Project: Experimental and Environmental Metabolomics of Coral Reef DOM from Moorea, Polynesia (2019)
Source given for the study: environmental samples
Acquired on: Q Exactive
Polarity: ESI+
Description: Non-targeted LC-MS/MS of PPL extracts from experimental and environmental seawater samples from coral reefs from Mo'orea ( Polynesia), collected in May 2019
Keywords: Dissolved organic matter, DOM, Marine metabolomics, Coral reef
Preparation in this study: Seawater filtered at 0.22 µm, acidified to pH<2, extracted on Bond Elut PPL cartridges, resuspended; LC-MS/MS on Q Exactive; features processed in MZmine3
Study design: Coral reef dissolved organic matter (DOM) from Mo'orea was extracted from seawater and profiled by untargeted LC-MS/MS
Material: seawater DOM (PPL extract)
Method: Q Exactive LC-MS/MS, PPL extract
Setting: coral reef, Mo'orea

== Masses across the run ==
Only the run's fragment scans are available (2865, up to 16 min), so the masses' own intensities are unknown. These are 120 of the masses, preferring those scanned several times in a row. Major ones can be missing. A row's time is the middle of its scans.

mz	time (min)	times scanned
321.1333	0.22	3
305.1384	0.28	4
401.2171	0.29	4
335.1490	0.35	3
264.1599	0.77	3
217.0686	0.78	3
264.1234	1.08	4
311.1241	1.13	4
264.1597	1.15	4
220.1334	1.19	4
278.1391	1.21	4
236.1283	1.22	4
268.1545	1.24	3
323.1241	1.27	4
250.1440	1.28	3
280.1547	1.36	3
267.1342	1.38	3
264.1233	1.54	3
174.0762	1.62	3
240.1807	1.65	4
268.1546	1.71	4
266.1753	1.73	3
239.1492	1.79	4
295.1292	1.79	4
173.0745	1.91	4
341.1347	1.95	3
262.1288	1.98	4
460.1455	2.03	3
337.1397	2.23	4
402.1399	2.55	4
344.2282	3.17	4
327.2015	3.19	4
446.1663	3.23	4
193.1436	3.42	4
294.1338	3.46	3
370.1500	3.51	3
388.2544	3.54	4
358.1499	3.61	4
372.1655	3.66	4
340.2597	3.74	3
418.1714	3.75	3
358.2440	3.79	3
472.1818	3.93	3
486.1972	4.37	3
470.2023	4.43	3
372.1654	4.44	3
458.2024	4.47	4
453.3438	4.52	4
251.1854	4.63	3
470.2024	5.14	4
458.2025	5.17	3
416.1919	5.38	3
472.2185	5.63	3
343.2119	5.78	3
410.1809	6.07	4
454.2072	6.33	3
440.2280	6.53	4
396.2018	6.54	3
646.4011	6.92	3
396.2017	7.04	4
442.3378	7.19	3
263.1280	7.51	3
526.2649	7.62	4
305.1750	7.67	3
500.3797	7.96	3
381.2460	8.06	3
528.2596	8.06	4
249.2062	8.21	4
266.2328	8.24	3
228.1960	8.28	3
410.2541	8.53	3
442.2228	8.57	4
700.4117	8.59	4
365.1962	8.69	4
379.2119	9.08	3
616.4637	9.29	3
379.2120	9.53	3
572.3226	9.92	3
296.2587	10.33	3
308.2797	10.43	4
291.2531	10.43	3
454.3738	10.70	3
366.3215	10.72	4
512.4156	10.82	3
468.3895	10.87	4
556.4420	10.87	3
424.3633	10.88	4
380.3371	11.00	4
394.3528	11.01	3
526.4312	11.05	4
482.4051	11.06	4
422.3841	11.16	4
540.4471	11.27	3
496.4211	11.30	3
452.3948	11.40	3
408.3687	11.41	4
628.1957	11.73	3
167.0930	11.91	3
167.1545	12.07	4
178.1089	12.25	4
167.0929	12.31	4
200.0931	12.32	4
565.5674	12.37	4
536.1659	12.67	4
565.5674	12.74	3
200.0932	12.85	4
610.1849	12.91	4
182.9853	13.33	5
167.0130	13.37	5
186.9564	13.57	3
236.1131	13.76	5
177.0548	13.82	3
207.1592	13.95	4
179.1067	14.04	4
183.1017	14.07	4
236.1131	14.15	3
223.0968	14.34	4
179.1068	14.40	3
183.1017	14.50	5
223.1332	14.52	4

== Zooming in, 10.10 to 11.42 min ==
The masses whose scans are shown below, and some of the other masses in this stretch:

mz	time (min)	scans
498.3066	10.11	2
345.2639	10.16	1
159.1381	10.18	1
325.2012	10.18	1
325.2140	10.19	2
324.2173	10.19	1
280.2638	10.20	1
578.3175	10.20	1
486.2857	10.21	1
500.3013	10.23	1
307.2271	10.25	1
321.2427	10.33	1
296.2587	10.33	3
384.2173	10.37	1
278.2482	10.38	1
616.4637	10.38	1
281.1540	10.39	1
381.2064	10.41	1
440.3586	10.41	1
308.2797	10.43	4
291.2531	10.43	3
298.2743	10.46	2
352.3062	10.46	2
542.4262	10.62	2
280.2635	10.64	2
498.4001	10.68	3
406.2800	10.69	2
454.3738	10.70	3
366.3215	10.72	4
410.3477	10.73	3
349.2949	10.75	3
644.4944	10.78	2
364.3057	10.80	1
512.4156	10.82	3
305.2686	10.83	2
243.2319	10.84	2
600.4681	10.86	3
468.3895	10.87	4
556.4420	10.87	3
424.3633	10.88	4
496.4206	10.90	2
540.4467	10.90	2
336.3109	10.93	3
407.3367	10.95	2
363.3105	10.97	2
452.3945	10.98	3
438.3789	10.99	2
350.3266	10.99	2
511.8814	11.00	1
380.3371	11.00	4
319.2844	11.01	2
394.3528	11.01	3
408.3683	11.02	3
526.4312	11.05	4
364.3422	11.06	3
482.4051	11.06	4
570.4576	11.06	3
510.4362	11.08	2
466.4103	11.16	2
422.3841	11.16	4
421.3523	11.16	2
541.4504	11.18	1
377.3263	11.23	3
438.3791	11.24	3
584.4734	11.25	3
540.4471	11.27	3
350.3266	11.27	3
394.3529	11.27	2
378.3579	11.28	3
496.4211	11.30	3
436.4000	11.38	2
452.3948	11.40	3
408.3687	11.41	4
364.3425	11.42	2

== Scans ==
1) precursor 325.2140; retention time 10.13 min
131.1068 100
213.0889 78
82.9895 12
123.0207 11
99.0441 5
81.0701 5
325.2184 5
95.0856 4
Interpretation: Best ion formula, uncertain: C15H34O5P+. Estimated probability 0.78.
Fragment ions: 213.0889 C7H18O5P+ | 131.1068 C7H15O2+ | 123.0207 C3H8O3P+ | 99.0441 C5H7O2+ | 95.0856 C7H11+ | 82.9895 H4O3P+ | 81.0701 C6H9+

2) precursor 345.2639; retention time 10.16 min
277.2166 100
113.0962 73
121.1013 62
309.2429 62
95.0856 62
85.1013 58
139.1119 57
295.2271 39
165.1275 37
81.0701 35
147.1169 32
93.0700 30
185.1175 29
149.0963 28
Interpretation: A weak lead: FA 18:1;O3 methyl ester, C19H36O5, [M+H]+. Estimated probability 0.54.
Fragment ions: 309.2429 C19H33O3+ (2 H2O lost) | 295.2271 C18H31O3+ | 277.2166 C18H29O2+ | 185.1175 C10H17O3+ | 165.1275 C11H17O+ | 149.0963 C10H13O+ | 147.1169 C11H15+ | 139.1119 C9H15O+ | 121.1013 C9H13+ | 113.0962 C7H13O+ | 95.0856 C7H11+ | 93.0700 C7H9+ | 85.1013 C6H13+ | 81.0701 C6H9+

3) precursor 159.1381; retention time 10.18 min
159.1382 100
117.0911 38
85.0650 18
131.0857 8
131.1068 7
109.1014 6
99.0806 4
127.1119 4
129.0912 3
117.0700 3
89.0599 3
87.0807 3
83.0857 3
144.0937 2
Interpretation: Ion C9H19O2+, likely [M+H]+ of C9H18O2; structure open. Estimated probability 1.00.
Fragment ions: 159.1382 C9H19O2+ (precursor) | 131.1068 C7H15O2+ (C2H4 lost) | 129.0912 C7H13O2+ (C2H6 lost) | 127.1119 C8H15O+ (CH4O lost) | 117.0911 C6H13O2+ (C3H6 lost) | 109.1014 C8H13+ | 99.0806 C6H11O+ (C3H8O lost) | 87.0807 C5H11O+ (C4H8O lost) | 85.0650 C5H9O+ (C4H10O lost) | 83.0857 C6H11+ (C3H8O2 lost)

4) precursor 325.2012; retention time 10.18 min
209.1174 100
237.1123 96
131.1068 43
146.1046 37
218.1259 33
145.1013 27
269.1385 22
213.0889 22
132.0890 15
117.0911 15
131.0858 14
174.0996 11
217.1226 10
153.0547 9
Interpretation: Ion C18H29O5+, likely [M+H]+ of C18H28O5; structure open. Estimated probability 0.87.
Fragment ions: 269.1385 C14H21O5+ (C4H8 lost) | 237.1123 C13H17O4+ (C5H12O lost) | 209.1174 C12H17O3+ | 153.0547 C8H9O3+ | 145.1013 C11H13+ | 131.1068 C7H15O2+ | 131.0858 C10H11+ | 117.0911 C6H13O2+

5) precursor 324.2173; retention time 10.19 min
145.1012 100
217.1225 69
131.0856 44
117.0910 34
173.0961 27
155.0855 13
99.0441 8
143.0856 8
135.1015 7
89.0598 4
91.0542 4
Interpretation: Composition C18H30NO4+; not identified further. Estimated probability 1.00.
Fragment ions: 173.0961 C12H13O+ | 155.0855 C12H11+ | 145.1012 C11H13+ | 143.0856 C11H11+ | 135.1015 C6H15O3+ | 131.0856 C10H11+ | 117.0910 C6H13O2+ | 99.0441 C5H7O2+ | 91.0542 C7H7+

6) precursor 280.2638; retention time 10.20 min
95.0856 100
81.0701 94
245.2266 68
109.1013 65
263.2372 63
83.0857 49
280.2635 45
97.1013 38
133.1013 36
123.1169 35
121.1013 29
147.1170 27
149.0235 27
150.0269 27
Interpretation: Composition C18H34NO+; not identified further. Estimated probability 0.99. Likely class: Fatty Acyls.
Fragment ions: 280.2635 C18H34NO+ (precursor) | 263.2372 C18H31O+ (NH3 lost) | 245.2266 C18H29+ (H2O + NH3 lost) | 147.1170 C11H15+ | 133.1013 C10H13+ | 123.1169 C9H15+ | 121.1013 C9H13+ | 109.1013 C8H13+ | 97.1013 C7H13+ | 95.0856 C7H11+ | 83.0857 C6H11+ | 81.0701 C6H9+

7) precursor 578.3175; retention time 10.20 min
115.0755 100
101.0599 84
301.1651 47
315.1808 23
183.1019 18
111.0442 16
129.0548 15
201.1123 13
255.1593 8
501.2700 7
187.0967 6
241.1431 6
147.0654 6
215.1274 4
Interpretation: Ion C27H48NO12+, likely [M+NH4]+ of C27H44O12; structure open. Estimated probability 0.94. Likely class: Carboxylic acids and derivatives.
Fragment ions: 501.2700 C25H41O10+ (C2H7NO2 lost) | 315.1808 C16H27O6+ | 301.1651 C15H25O6+ | 255.1593 C14H23O4+ | 241.1431 C13H21O4+ | 215.1274 C11H19O4+ | 201.1123 C10H17O4+ | 187.0967 C9H15O4+ | 183.1019 C10H15O3+ | 147.0654 C6H11O4+ | 129.0548 C6H9O3+ | 115.0755 C6H11O2+ | 111.0442 C6H7O2+ | 101.0599 C5H9O2+

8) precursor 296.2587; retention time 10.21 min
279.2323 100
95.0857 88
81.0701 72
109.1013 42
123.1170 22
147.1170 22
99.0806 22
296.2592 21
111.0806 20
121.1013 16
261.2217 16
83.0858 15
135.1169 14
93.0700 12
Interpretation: Composition C18H34NO2+; not identified further. Estimated probability 1.00.
Fragment ions: 296.2592 C18H34NO2+ (precursor) | 279.2323 C18H31O2+ (NH3 lost) | 261.2217 C18H29O+ (H2O + NH3 lost) | 147.1170 C11H15+ | 135.1169 C10H15+ | 123.1170 C9H15+ | 121.1013 C9H13+ | 111.0806 C7H11O+ | 109.1013 C8H13+ | 99.0806 C6H11O+ | 95.0857 C7H11+ | 93.0700 C7H9+ | 83.0858 C6H11+ | 81.0701 C6H9+

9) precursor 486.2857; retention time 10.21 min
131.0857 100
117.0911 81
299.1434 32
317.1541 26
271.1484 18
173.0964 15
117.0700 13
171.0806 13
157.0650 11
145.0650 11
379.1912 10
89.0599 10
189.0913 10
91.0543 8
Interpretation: Ion C28H40NO6+, likely [M+NH4]+ of C28H36O6; structure open. Estimated probability 0.96.
Fragment ions: 189.0913 C12H13O2+ | 173.0964 C12H13O+ | 171.0806 C12H11O+ | 157.0650 C11H9O+ | 145.0650 C10H9O+ | 131.0857 C10H11+ | 117.0911 C6H13O2+ | 117.0700 C9H9+ | 91.0543 C7H7+

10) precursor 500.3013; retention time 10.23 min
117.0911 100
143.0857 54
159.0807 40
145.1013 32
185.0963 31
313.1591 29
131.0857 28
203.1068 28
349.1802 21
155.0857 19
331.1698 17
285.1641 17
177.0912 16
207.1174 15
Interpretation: Ion C29H42NO6+, likely [M+NH4]+ of C29H38O6; structure open. Estimated probability 0.96.
Fragment ions: 207.1174 C16H15+ | 203.1068 C13H15O2+ | 185.0963 C13H13O+ | 177.0912 C11H13O2+ | 159.0807 C11H11O+ | 155.0857 C12H11+ | 145.1013 C11H13+ | 143.0857 C11H11+ | 131.0857 C10H11+ | 117.0911 C6H13O2+

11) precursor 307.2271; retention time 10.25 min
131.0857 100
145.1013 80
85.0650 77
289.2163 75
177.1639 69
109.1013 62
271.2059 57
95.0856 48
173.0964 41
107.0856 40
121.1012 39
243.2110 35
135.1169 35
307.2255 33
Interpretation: Ion C19H31O3+, likely [M+H]+ of C19H30O3; structure open. Estimated probability 0.85.
Fragment ions: 307.2255 C19H31O3+ (precursor) | 289.2163 C19H29O2+ (H2O lost) | 271.2059 C19H27O+ (2 H2O lost) | 243.2110 C18H27+ (CH2O2 + H2O lost) | 177.1639 C13H21+ | 145.1013 C11H13+ | 135.1169 C10H15+ | 131.0857 C10H11+ | 121.1012 C9H13+ | 109.1013 C8H13+ | 107.0856 C8H11+ | 95.0856 C7H11+ | 85.0650 C5H9O+

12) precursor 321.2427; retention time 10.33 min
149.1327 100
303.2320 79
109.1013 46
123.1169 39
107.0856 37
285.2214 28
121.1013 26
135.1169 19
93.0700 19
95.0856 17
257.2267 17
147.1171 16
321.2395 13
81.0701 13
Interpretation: Composition C20H33O3+; not identified further. Estimated probability 1.00. Likely class: Prenol lipids.
Fragment ions: 321.2395 C20H33O3+ (precursor) | 303.2320 C20H31O2+ (H2O lost) | 285.2214 C20H29O+ (2 H2O lost) | 257.2267 C19H29+ (CH2O2 + H2O lost) | 149.1327 C11H17+ | 147.1171 C11H15+ | 135.1169 C10H15+ | 123.1169 C9H15+ | 121.1013 C9H13+ | 109.1013 C8H13+ | 107.0856 C8H11+ | 95.0856 C7H11+ | 93.0700 C7H9+ | 81.0701 C6H9+

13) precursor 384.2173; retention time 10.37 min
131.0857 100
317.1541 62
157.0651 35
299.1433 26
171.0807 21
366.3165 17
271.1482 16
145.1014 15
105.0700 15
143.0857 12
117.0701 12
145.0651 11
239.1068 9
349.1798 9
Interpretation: Ion C23H30NO4+, likely [M+NH4]+ of C23H26O4; structure open. Estimated probability 0.97.
Fragment ions: 349.1798 C23H25O3+ (H2O + NH3 lost) | 317.1541 C22H21O2+ | 299.1433 C22H19O+ | 271.1482 C21H19+ | 239.1068 C16H15O2+ | 171.0807 C12H11O+ | 157.0651 C11H9O+ | 145.1014 C11H13+ | 145.0651 C10H9O+ | 143.0857 C11H11+ | 131.0857 C10H11+ | 117.0701 C9H9+ | 105.0700 C8H9+

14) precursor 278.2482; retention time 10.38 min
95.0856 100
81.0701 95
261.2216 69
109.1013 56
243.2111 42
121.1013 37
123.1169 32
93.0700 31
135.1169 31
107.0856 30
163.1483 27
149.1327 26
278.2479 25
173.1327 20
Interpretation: Composition C18H32NO+; not identified further. Estimated probability 0.96.
Fragment ions: 278.2479 C18H32NO+ (precursor) | 261.2216 C18H29O+ (NH3 lost) | 243.2111 C18H27+ (H2O + NH3 lost) | 163.1483 C12H19+ | 149.1327 C11H17+ | 135.1169 C10H15+ | 123.1169 C9H15+ | 121.1013 C9H13+ | 109.1013 C8H13+ | 107.0856 C8H11+ | 95.0856 C7H11+ | 93.0700 C7H9+ | 81.0701 C6H9+

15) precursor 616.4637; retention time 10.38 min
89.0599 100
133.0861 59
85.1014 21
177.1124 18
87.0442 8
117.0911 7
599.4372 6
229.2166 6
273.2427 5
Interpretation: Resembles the [M+NH4]+ spectrum of Polidocanol (CCCCCCCCCCCCOCCOCCOCCOCCOCCOCCOCCOCCOCCO, m/z 600.4681); the precursor differs by +O. Formula C30H62O11, [M+NH4]+. Likely change: an extra oxygen (hydroxylated or oxidized form). The formula is firmer than the structure.
Fragment ions: 599.4372 C30H63O11+ (NH3 lost) | 273.2427 C16H33O3+ | 229.2166 C14H29O2+ | 177.1124 C8H17O4+ | 133.0861 C6H13O3+ | 117.0911 C6H13O2+ | 89.0599 C4H9O2+ | 87.0442 C4H7O2+ | 85.1014 C6H13+

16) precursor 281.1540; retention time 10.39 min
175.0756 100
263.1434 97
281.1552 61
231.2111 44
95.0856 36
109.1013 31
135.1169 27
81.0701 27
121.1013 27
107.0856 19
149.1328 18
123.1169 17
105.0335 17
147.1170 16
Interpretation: Composition C19H21O2+; not identified further. Estimated probability 0.99.
Fragment ions: 281.1552 C19H21O2+ (precursor) | 263.1434 C19H19O+ (H2O lost) | 175.0756 C11H11O2+ | 149.1328 C11H17+ | 147.1170 C11H15+ | 135.1169 C10H15+ | 123.1169 C9H15+ | 121.1013 C9H13+ | 109.1013 C8H13+ | 107.0856 C8H11+ | 105.0335 C7H5O+ | 95.0856 C7H11+ | 81.0701 C6H9+

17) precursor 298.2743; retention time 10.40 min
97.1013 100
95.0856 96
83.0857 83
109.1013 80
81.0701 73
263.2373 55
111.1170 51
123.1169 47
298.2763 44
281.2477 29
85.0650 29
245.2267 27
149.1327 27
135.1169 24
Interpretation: Composition C18H36NO2+; not identified further. Estimated probability 1.00. Likely class: Fatty Acyls.
Fragment ions: 298.2763 C18H36NO2+ (precursor) | 281.2477 C18H33O2+ (NH3 lost) | 263.2373 C18H31O+ (H2O + NH3 lost) | 245.2267 C18H29+ (2 H2O + NH3 lost) | 149.1327 C11H17+ | 135.1169 C10H15+ | 123.1169 C9H15+ | 111.1170 C8H15+ | 109.1013 C8H13+ | 97.1013 C7H13+ | 95.0856 C7H11+ | 85.0650 C5H9O+ | 83.0857 C6H11+ | 81.0701 C6H9+

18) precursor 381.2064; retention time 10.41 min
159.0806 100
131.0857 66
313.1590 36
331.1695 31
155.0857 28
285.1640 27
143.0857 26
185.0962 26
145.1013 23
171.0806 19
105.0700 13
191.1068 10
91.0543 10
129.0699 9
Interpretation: Composition C24H29O4+; not identified further. Estimated probability 1.00.
Fragment ions: 331.1695 C23H23O2+ | 313.1590 C23H21O+ | 285.1640 C22H21+ | 191.1068 C12H15O2+ | 185.0962 C13H13O+ | 171.0806 C12H11O+ | 159.0806 C11H11O+ | 155.0857 C12H11+ | 145.1013 C11H13+ | 143.0857 C11H11+ | 131.0857 C10H11+ | 129.0699 C10H9+ | 105.0700 C8H9+ | 91.0543 C7H7+

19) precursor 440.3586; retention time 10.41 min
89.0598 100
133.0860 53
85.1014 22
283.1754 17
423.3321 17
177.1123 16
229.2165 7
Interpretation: Ion C22H50NO7+, likely [M+NH4]+ of C22H46O7; structure open. Estimated probability 1.00. Likely class: Organooxygen compounds.
Fragment ions: 423.3321 C22H47O7+ (NH3 lost) | 283.1754 C12H27O7+ | 229.2165 C14H29O2+ | 177.1123 C8H17O4+ | 133.0860 C6H13O3+ | 89.0598 C4H9O2+ | 85.1014 C6H13+
Possible structures for C22H46O7 [M+NH4]+ (probability): 0.45 CCCCCCCCCCOCCOCCOCCOCCOCCOCCO | 0.06 CC(C)CCCCCCCOCCOCCOCCOCCOCCOCCO | 0.49 none of these

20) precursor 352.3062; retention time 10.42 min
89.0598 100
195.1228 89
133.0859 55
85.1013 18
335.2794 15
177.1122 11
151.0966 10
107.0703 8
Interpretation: Ion C18H42NO5+, likely [M+NH4]+ of C18H38O5; structure open. Estimated probability 0.99. Likely class: Organooxygen compounds.
Fragment ions: 335.2794 C18H39O5+ (NH3 lost) | 195.1228 C8H19O5+ | 151.0966 C6H15O4+ | 107.0703 C4H11O3+ | 85.1013 C6H13+
Possible structures for C18H38O5 [M+NH4]+ (probability): 0.37 2-[2-[2-(2-decoxyethoxy)ethoxy]ethoxy]ethanol, CCCCCCCCCCOCCOCCOCCOCCO | 0.05 2-[2-[2-[2-(8-methylnonoxy)ethoxy]ethoxy]ethoxy]ethanol, CC(C)CCCCCCCOCCOCCOCCOCCO | 0.58 none of these

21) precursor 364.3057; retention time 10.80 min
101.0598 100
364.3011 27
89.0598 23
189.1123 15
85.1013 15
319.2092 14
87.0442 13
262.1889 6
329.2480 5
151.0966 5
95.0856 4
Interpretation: Ion C19H42NO5+, likely [M+NH4]+ of C19H38O5; structure open. Estimated probability 0.95.
Fragment ions: 189.1123 C9H17O4+ | 151.0966 C6H15O4+ | 101.0598 C5H9O2+ | 95.0856 C7H11+ | 87.0442 C4H7O2+ | 85.1013 C6H13+

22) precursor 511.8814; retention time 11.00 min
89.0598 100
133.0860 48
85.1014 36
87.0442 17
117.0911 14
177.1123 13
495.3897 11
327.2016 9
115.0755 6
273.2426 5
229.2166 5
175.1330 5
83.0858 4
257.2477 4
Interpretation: By mass alone: 133.0860 C6H13O3+, 117.0911 C6H13O2+, 115.0755 C6H11O2+, 89.0598 C4H9O2+, 87.0442 C4H7O2+, 85.1014 C6H13+. No confident formula. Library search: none.

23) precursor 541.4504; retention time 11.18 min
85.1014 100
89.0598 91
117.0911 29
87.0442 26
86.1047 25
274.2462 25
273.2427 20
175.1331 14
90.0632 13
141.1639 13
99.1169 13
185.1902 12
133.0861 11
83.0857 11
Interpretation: Ion C28H62NO8+, likely [M+NH4]+ of C28H58O8; structure open. Estimated probability 0.89. Likely class: Organooxygen compounds. The selected precursor is its M+1 isotope peak.

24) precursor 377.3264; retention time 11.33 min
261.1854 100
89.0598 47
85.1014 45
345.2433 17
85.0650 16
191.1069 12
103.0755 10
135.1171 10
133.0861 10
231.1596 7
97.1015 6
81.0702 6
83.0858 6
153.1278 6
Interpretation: Composition C21H45O5+; not identified further. A better scan would help confirm this.

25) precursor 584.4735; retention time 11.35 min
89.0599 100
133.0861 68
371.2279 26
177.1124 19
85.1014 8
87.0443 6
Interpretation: Tentatively CCCCCCCCCCCCCCOCCOCCOCCOCCOCCOCCOCCOCCO or a related isomer (C30H62O9, [M+NH4]+). Estimated probability 0.59.
Fragment ions: 371.2279 C16H35O9+ | 177.1124 C8H17O4+ | 133.0861 C6H13O3+ | 89.0599 C4H9O2+ | 87.0443 C4H7O2+ | 85.1014 C6H13+

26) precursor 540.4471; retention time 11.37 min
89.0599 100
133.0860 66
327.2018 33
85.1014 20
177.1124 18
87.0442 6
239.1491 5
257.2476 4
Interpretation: Tentatively CCCCCCCCCCCCCCOCCOCCOCCOCCOCCOCCOCCO or a related isomer (C28H58O8, [M+NH4]+). Estimated probability 0.52. Likely class: Organooxygen compounds.
Fragment ions: 327.2018 C14H31O8+ | 257.2476 C16H33O2+ | 239.1491 C10H23O6+ | 87.0442 C4H7O2+ | 85.1014 C6H13+
Possible structures for C28H58O8 [M+NH4]+ (probability): 0.37 CCCCCCCCCCCCCCOCCOCCOCCOCCOCCOCCOCCO | 0.63 none of these

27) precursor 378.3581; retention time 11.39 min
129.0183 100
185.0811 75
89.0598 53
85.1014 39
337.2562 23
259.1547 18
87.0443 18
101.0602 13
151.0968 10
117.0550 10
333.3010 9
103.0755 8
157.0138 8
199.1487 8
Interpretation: Best ion formula, uncertain: C21H48NO4+. A better scan would help confirm this.

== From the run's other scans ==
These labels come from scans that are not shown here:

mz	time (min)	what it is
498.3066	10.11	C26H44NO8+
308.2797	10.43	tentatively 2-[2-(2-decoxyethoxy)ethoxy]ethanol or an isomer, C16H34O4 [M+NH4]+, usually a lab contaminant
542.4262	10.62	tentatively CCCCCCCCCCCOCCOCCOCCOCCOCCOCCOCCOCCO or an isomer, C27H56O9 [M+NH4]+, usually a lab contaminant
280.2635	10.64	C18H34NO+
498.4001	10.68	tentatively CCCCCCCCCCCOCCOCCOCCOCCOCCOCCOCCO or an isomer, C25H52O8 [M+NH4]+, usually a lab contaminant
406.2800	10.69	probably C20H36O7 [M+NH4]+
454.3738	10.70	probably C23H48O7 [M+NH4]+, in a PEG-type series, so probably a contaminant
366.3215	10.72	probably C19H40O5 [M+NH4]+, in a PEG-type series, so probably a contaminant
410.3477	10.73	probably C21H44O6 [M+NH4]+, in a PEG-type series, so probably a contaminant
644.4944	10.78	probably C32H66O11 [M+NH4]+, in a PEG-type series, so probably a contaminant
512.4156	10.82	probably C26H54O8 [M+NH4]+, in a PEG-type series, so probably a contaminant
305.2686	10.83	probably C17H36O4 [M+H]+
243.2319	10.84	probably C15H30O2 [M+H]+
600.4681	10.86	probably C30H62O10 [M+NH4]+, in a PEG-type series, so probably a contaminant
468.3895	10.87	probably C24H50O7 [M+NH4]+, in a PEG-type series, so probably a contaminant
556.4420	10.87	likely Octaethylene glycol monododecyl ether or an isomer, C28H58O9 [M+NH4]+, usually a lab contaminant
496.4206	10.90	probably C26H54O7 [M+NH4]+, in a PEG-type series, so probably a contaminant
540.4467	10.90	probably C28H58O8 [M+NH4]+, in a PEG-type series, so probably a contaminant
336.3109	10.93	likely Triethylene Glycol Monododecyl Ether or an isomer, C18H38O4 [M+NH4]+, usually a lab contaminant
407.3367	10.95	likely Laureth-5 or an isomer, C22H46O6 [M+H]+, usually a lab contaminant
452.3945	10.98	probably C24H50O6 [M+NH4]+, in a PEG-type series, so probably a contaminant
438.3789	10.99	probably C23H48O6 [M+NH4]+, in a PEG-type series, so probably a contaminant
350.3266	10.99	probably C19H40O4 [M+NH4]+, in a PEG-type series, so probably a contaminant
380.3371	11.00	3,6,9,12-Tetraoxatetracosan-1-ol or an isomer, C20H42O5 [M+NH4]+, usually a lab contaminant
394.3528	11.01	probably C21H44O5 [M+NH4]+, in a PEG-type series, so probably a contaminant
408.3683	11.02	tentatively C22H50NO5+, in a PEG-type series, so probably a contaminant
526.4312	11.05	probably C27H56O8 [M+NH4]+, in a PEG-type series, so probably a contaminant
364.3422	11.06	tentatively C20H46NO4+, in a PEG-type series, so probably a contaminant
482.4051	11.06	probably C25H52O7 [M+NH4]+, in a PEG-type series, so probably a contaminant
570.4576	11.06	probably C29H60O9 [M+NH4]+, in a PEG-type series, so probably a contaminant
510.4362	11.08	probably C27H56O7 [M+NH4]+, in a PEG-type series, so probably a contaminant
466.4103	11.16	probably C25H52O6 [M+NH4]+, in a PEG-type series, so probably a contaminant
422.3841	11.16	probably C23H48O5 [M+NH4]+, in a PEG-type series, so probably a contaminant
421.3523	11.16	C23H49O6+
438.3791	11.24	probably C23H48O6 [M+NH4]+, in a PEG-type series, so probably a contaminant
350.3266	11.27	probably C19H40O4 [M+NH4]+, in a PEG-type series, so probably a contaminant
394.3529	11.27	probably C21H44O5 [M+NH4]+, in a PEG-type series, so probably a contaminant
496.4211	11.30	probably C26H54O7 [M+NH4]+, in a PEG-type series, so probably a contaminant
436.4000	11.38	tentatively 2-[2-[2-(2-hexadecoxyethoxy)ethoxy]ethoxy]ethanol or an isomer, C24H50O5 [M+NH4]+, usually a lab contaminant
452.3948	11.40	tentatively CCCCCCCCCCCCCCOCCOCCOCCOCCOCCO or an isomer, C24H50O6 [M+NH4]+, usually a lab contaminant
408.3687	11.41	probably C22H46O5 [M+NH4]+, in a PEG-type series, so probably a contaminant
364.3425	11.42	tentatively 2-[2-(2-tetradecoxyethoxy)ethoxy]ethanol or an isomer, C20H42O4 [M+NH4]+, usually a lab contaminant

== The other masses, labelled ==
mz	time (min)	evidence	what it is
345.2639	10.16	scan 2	tentatively FA 18:1;O3 methyl ester, C19H36O5 [M+H]+
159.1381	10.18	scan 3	probably C9H18O2 [M+H]+
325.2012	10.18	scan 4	probably C18H28O5 [M+H]+
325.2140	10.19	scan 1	tentatively C15H34O5P+
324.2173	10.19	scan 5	C18H30NO4+
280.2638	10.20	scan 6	C18H34NO+
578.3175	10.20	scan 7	probably C27H44O12 [M+NH4]+
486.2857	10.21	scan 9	probably C28H36O6 [M+NH4]+
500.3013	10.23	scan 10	probably C29H38O6 [M+NH4]+
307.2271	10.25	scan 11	probably C19H30O3 [M+H]+
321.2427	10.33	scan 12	C20H33O3+
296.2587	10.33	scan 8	C18H34NO2+
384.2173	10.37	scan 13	probably C23H26O4 [M+NH4]+
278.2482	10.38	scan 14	C18H32NO+
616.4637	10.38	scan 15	probably C30H62O11 [M+NH4]+, in a PEG-type series, so probably a contaminant
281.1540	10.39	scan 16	C19H21O2+
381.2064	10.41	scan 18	C24H29O4+
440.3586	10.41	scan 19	probably C22H46O7 [M+NH4]+, in a PEG-type series, so probably a contaminant
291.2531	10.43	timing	probably [M+H]+ of the molecule that gives 308.2797 (tentatively 2-[2-(2-decoxyethoxy)ethoxy]ethanol or an isomer), usually a lab contaminant
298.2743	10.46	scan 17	C18H36NO2+
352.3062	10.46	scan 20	probably C18H38O5 [M+NH4]+, in a PEG-type series, so probably a contaminant
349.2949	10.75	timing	probably [M+H]+ of the molecule that gives 366.3215 (C19H40O5), in a PEG-type series, so probably a contaminant
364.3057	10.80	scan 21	probably C19H38O5 [M+NH4]+
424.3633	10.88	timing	probably [M+NH4]+ of the molecule that gives 407.3367 (likely Laureth-5 or an isomer), usually a lab contaminant
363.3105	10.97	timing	probably [M+H]+ of the molecule that gives 380.3371 (3,6,9,12-Tetraoxatetracosan-1-ol or an isomer), usually a lab contaminant
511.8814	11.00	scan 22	unlabelled
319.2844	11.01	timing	probably [M+H]+ of the molecule that gives 336.3109 (likely Triethylene Glycol Monododecyl Ether or an isomer), usually a lab contaminant
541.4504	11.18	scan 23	perhaps an isotope peak of C28H62NO8+
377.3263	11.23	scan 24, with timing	probably [M+H]+ of the molecule that gives 394.3529 (C21H44O5), in a PEG-type series, so probably a contaminant
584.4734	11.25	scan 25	tentatively CCCCCCCCCCCCCCOCCOCCOCCOCCOCCOCCOCCOCCO or an isomer, C30H62O9 [M+NH4]+, usually a lab contaminant
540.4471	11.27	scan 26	tentatively CCCCCCCCCCCCCCOCCOCCOCCOCCOCCOCCOCCO or an isomer, C28H58O8 [M+NH4]+, usually a lab contaminant
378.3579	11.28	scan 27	tentatively C21H48NO4+, in a PEG-type series, so probably a contaminant

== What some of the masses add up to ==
- At 10.43 min, 2 masses probably come from one molecule, tentatively 2-[2-(2-decoxyethoxy)ethoxy]ethanol or an isomer (C16H34O4), usually a lab contaminant: 308.2797 [M+NH4]+ and 291.2531 [M+H]+.
- At 10.72 min, 2 masses probably come from one molecule, C19H40O5, in a PEG-type series, so probably a contaminant: 366.3215 [M+NH4]+ and 349.2949 [M+H]+.
- At 10.93 min, 2 masses probably come from one molecule, likely Triethylene Glycol Monododecyl Ether or an isomer (C18H38O4), usually a lab contaminant: 336.3109 [M+NH4]+ and 319.2844 [M+H]+.
- At 10.95 min, 2 masses probably come from one molecule, likely Laureth-5 or an isomer (C22H46O6), usually a lab contaminant: 407.3367 [M+H]+ and 424.3633 [M+NH4]+.
- At 11.00 min, 2 masses probably come from one molecule, 3,6,9,12-Tetraoxatetracosan-1-ol or an isomer (C20H42O5), usually a lab contaminant: 380.3371 [M+NH4]+ and 363.3105 [M+H]+.
- At 11.27 min, 2 masses probably come from one molecule, C21H44O5, in a PEG-type series, so probably a contaminant: 394.3529 [M+NH4]+ and 377.3263 [M+H]+.